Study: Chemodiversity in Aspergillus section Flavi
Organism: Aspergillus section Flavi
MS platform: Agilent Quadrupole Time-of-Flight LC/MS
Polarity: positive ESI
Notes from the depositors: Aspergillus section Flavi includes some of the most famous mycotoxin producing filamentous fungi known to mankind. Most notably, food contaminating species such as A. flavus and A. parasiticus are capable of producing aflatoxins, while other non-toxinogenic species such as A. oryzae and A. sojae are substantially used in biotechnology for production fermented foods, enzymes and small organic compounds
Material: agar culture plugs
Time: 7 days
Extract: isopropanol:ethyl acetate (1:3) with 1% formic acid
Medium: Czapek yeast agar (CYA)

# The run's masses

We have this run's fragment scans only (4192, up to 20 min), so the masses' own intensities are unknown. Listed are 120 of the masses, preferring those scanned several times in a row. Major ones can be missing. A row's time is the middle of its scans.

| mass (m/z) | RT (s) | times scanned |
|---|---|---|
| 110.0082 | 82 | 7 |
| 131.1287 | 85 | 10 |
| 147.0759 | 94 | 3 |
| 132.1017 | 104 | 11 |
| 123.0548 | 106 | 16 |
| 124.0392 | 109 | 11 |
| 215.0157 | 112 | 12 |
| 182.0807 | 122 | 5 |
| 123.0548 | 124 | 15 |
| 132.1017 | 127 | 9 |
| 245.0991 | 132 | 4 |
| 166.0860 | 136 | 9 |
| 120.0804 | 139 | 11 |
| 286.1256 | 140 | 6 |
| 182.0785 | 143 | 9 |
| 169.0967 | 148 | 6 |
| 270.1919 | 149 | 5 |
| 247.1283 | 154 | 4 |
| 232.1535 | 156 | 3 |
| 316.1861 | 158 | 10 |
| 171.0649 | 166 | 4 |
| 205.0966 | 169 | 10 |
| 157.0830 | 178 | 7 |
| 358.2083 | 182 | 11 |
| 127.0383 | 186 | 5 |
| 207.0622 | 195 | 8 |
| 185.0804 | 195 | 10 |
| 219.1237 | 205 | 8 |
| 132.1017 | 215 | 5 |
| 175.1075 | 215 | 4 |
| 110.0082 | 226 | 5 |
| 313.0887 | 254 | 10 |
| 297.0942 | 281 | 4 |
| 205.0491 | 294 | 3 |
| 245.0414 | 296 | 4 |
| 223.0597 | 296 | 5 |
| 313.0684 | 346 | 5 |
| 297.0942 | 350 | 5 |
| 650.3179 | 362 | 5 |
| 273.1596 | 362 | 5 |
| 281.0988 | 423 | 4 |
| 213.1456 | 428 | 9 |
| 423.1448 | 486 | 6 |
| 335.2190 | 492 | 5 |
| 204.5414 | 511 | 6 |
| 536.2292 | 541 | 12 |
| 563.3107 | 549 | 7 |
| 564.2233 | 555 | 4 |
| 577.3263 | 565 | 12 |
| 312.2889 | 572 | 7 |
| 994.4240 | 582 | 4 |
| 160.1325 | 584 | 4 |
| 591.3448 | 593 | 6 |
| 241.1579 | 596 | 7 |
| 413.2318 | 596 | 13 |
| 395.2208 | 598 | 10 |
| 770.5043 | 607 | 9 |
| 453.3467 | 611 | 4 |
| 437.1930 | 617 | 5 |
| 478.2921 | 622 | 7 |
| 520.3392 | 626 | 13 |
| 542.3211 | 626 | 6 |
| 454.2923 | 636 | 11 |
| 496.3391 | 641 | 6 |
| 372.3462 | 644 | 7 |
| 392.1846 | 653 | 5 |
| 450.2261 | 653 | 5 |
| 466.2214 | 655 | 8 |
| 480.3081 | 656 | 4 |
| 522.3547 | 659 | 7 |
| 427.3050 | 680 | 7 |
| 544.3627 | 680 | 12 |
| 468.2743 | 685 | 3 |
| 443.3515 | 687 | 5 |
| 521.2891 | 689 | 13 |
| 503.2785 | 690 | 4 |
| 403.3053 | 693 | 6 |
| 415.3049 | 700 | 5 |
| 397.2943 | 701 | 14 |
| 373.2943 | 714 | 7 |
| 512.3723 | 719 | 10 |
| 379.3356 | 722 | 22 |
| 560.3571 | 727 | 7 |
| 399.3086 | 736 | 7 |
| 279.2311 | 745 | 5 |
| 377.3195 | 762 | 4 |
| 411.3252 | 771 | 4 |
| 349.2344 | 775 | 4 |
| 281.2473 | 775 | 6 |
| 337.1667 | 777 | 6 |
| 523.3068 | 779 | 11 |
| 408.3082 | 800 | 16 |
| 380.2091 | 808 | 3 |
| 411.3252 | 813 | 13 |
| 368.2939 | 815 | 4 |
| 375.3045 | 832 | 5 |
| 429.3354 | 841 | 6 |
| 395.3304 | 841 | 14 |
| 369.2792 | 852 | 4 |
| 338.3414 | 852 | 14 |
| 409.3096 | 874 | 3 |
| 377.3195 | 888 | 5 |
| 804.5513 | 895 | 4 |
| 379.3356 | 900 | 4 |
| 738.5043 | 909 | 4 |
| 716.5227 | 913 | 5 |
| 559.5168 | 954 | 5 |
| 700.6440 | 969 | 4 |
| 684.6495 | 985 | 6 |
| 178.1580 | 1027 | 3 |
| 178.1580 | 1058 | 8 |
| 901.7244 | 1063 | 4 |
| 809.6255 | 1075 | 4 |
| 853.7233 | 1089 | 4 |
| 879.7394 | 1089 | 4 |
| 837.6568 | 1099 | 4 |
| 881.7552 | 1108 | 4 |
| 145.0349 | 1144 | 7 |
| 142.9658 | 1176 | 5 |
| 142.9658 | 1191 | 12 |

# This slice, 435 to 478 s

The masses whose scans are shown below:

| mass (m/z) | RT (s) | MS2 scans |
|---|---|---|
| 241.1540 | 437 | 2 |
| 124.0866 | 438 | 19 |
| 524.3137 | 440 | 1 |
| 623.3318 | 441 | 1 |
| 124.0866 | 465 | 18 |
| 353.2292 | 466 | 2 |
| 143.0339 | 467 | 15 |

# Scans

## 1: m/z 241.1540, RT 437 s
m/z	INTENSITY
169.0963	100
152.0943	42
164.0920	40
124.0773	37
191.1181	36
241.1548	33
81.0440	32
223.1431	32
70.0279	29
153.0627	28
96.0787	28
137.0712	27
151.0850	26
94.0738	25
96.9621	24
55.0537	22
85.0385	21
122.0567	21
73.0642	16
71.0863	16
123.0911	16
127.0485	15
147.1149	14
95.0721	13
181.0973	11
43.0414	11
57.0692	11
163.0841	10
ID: Ion C12H21N2O3+, likely [M+H]+ of C12H20N2O3; structure open. Confidence 0.91. Likely class: Diazines.
Assigned peaks: 55.0537: C4H7+; 57.0692: C4H9+; 70.0279: C3H4NO+; 71.0863: C5H11+; 73.0642: C4H9O+; 81.0440: C4H5N2+; 85.0385: C3H5N2O+; 123.0911: C7H11N2+; 137.0712: C7H9N2O+; 152.0943: C8H12N2O+•; 169.0963: C8H13N2O2+ loss of C4H8O; 181.0973: C9H13N2O2+ loss of C3H8O; 191.1181: C11H15N2O+; 223.1431: C12H19N2O2+ loss of H2O; 241.1548: precursor
Structure candidates for C12H20N2O3 [M+H]+, most likely first: Neohydroxyaspergillic Acid, CC(C)Cc1ncc(C(O)C(C)C)n(O)c1=O (0.19); CCC(C)(O)c1cnc(CC(C)C)c(=O)n1O (0.16); not listed (0.65)

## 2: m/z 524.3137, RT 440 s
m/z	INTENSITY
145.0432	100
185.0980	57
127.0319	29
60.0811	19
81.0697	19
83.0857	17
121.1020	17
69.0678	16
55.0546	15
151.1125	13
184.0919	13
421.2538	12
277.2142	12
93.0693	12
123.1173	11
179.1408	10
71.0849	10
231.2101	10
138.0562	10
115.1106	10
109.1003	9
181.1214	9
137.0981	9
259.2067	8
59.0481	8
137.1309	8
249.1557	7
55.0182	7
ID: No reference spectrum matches. No confident formula. Fragments with one fitting formula: 109.1003 C8H13+, 93.0693 C7H9+, 83.0857 C6H11+, 81.0697 C6H9+, 71.0849 C5H11+, 60.0811 C3H10N+, 55.0546 C4H7+, 55.0182 C3H3O+.

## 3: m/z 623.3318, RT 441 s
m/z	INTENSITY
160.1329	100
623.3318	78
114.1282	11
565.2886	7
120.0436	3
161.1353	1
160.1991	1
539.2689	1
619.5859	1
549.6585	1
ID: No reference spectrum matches. Formula candidates: C35H47N2O8+, score 0.17. Fragments with one fitting formula: 160.1329 C8H18NO2+.

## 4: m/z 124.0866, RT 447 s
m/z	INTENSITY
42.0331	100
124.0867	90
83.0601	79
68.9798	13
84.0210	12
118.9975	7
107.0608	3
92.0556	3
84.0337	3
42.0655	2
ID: Composition C6H10N3+; not identified further. Confidence 1.00.
Assigned peaks: 42.0331: C2H4N+ loss of C4H6N2; 83.0601: C4H7N2+ loss of C2H3N; 124.0867: precursor

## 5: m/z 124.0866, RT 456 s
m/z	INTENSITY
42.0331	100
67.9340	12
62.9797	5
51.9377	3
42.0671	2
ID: Ion C6H10N3+, likely [M+H]+ of C6H9N3; structure open. Confidence 0.98.
Assigned peaks: 42.0331: C2H4N+ loss of C4H6N2
Structure candidates for C6H9N3 [M+H]+, most likely first: 2,4,6-trimethyl-1,3,5-triazine, Cc1nc(C)nc(C)n1 (0.18); 2-amino-4,6-dimethylpyrimidine, Cc1cc(C)nc(N)n1 (0.05); Cyanomethine, Cc1cc(N)nc(C)n1 (0.04); not listed (0.73)

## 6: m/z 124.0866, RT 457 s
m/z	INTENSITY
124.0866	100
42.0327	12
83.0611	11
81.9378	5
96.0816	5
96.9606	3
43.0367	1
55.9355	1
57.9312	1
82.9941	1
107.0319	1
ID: Tentative composition C6H10N3+.

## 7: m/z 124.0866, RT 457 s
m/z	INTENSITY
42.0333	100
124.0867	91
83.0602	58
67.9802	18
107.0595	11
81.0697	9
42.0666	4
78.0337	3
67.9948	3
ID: Composition C6H10N3+; not identified further. Confidence 1.00.
Assigned peaks: 42.0333: C2H4N+ loss of C4H6N2; 83.0602: C4H7N2+ loss of C2H3N; 107.0595: C6H7N2+ loss of NH3; 124.0867: precursor

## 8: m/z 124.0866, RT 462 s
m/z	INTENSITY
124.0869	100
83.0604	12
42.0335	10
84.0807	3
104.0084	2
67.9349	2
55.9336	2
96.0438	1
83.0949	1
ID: Composition C6H10N3+; not identified further. Confidence 1.00. Likely class: Organonitrogen compounds.
Assigned peaks: 42.0335: C2H4N+ loss of C4H6N2; 83.0604: C4H7N2+ loss of C2H3N; 84.0807: C5H10N+ loss of CN2; 124.0869: precursor

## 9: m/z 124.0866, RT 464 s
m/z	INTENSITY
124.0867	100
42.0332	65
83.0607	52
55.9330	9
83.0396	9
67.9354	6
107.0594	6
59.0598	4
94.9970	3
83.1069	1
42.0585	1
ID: Composition C6H10N3+; not identified further. Confidence 1.00.
Assigned peaks: 42.0332: C2H4N+ loss of C4H6N2; 59.0598: C2H7N2+ loss of C4H3N; 83.0607: C4H7N2+ loss of C2H3N; 107.0594: C6H7N2+ loss of NH3; 124.0867: precursor

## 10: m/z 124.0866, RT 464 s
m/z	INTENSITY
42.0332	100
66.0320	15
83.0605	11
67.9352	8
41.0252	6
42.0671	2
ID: Ion C6H10N3+, likely [M+H]+ of C6H9N3; structure open. Confidence 0.97.
Assigned peaks: 42.0332: C2H4N+ loss of C4H6N2; 83.0605: C4H7N2+ loss of C2H3N
Structure candidates for C6H9N3 [M+H]+, most likely first: 2,4,6-trimethyl-1,3,5-triazine, Cc1nc(C)nc(C)n1 (0.15); Cyanomethine, Cc1cc(N)nc(C)n1 (0.09); 2,5-dimethylpyrimidin-4-amine, Cc1ncc(C)c(N)n1 (0.03); not listed (0.73)

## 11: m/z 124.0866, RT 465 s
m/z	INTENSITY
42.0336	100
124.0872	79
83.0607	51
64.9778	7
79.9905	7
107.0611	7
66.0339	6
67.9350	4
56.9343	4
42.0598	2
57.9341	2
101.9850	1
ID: Composition C6H10N3+; not identified further. Confidence 1.00.
Assigned peaks: 42.0336: C2H4N+ loss of C4H6N2; 66.0339: C4H4N+ loss of C2H6N2; 83.0607: C4H7N2+ loss of C2H3N; 124.0872: precursor

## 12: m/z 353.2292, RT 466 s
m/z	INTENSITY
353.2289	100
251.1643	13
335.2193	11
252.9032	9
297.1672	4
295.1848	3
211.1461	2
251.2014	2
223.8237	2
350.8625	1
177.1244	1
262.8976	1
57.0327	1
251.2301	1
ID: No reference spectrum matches. No confident formula. Neutral losses: H2O to 335.2193, C4H8 to 297.1672. Fragments with one fitting formula: 57.0327 C3H5O+.

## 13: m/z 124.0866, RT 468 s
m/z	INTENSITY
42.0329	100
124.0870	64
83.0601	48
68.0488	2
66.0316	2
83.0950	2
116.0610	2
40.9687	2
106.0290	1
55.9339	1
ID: Composition C6H10N3+; not identified further. Confidence 0.98.
Assigned peaks: 42.0329: C2H4N+ loss of C4H6N2; 83.0601: C4H7N2+ loss of C2H3N; 124.0870: precursor

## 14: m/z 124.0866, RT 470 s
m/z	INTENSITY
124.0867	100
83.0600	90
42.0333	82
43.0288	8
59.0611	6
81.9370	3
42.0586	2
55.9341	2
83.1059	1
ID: Composition C6H10N3+; not identified further. Confidence 1.00.
Assigned peaks: 42.0333: C2H4N+ loss of C4H6N2; 59.0611: C2H7N2+ loss of C4H3N; 83.0600: C4H7N2+ loss of C2H3N; 124.0867: precursor

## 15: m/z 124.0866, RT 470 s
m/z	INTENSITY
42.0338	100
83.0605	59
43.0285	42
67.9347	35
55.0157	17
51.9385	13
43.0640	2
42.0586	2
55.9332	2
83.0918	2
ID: Composition C6H10N3+; not identified further. Confidence 1.00.
Assigned peaks: 42.0338: C2H4N+ loss of C4H6N2; 83.0605: C4H7N2+ loss of C2H3N

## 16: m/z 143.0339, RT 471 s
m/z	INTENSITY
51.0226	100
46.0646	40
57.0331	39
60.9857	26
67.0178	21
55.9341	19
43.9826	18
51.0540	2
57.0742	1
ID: Ion C6H7O4+, likely [M+H]+ of C6H6O4; structure open. Confidence 0.97.
Assigned peaks: 51.0226: C4H3+ loss of C2H4O4; 57.0331: C3H5O+ loss of C3H2O3; 67.0178: C4H3O+ loss of C2H4O3
Structure candidates for C6H6O4 [M+H]+, most likely first: 5-hydroxymethyl-2-furancarboxylic acid, O=C(O)c1ccc(CO)o1 (0.33); not listed (0.67)

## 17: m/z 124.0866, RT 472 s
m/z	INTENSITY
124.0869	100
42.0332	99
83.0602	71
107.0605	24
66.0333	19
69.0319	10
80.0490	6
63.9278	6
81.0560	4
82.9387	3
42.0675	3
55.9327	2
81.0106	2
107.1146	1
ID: Composition C6H10N3+; not identified further. Confidence 1.00.
Assigned peaks: 42.0332: C2H4N+ loss of C4H6N2; 66.0333: C4H4N+ loss of C2H6N2; 80.0490: C5H6N+ loss of CH4N2; 83.0602: C4H7N2+ loss of C2H3N; 107.0605: C6H7N2+ loss of NH3; 124.0869: precursor

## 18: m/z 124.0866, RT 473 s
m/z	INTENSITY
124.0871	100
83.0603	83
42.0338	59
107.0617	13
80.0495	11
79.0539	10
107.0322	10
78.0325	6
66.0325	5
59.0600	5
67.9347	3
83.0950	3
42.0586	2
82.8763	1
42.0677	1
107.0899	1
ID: Composition C6H10N3+; not identified further. Confidence 1.00.
Assigned peaks: 42.0338: C2H4N+ loss of C4H6N2; 59.0600: C2H7N2+ loss of C4H3N; 80.0495: C5H6N+ loss of CH4N2; 83.0603: C4H7N2+ loss of C2H3N; 124.0871: precursor

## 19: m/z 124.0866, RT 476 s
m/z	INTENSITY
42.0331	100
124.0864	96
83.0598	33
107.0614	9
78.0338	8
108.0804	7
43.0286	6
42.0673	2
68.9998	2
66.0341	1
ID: Composition C6H10N3+; not identified further. Confidence 1.00.
Assigned peaks: 42.0331: C2H4N+ loss of C4H6N2; 78.0338: C5H4N+ loss of CH6N2; 83.0598: C4H7N2+ loss of C2H3N; 124.0864: precursor

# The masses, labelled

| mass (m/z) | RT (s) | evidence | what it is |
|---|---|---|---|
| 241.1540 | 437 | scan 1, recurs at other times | probably C12H20N2O3 [M+H]+ (perhaps background, or a peak's tail) |
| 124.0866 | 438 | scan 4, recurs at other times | C6H10N3+ (perhaps background, or a peak's tail) |
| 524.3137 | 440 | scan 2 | unknown |
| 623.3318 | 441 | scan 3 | unknown |
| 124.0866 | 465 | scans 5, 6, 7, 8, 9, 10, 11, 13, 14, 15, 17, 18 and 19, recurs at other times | probably C6H9N3 [M+H]+ (perhaps background, or a peak's tail) |
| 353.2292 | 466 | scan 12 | unknown |
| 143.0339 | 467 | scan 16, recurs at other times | probably C6H6O4 [M+H]+ (perhaps background, or a peak's tail) |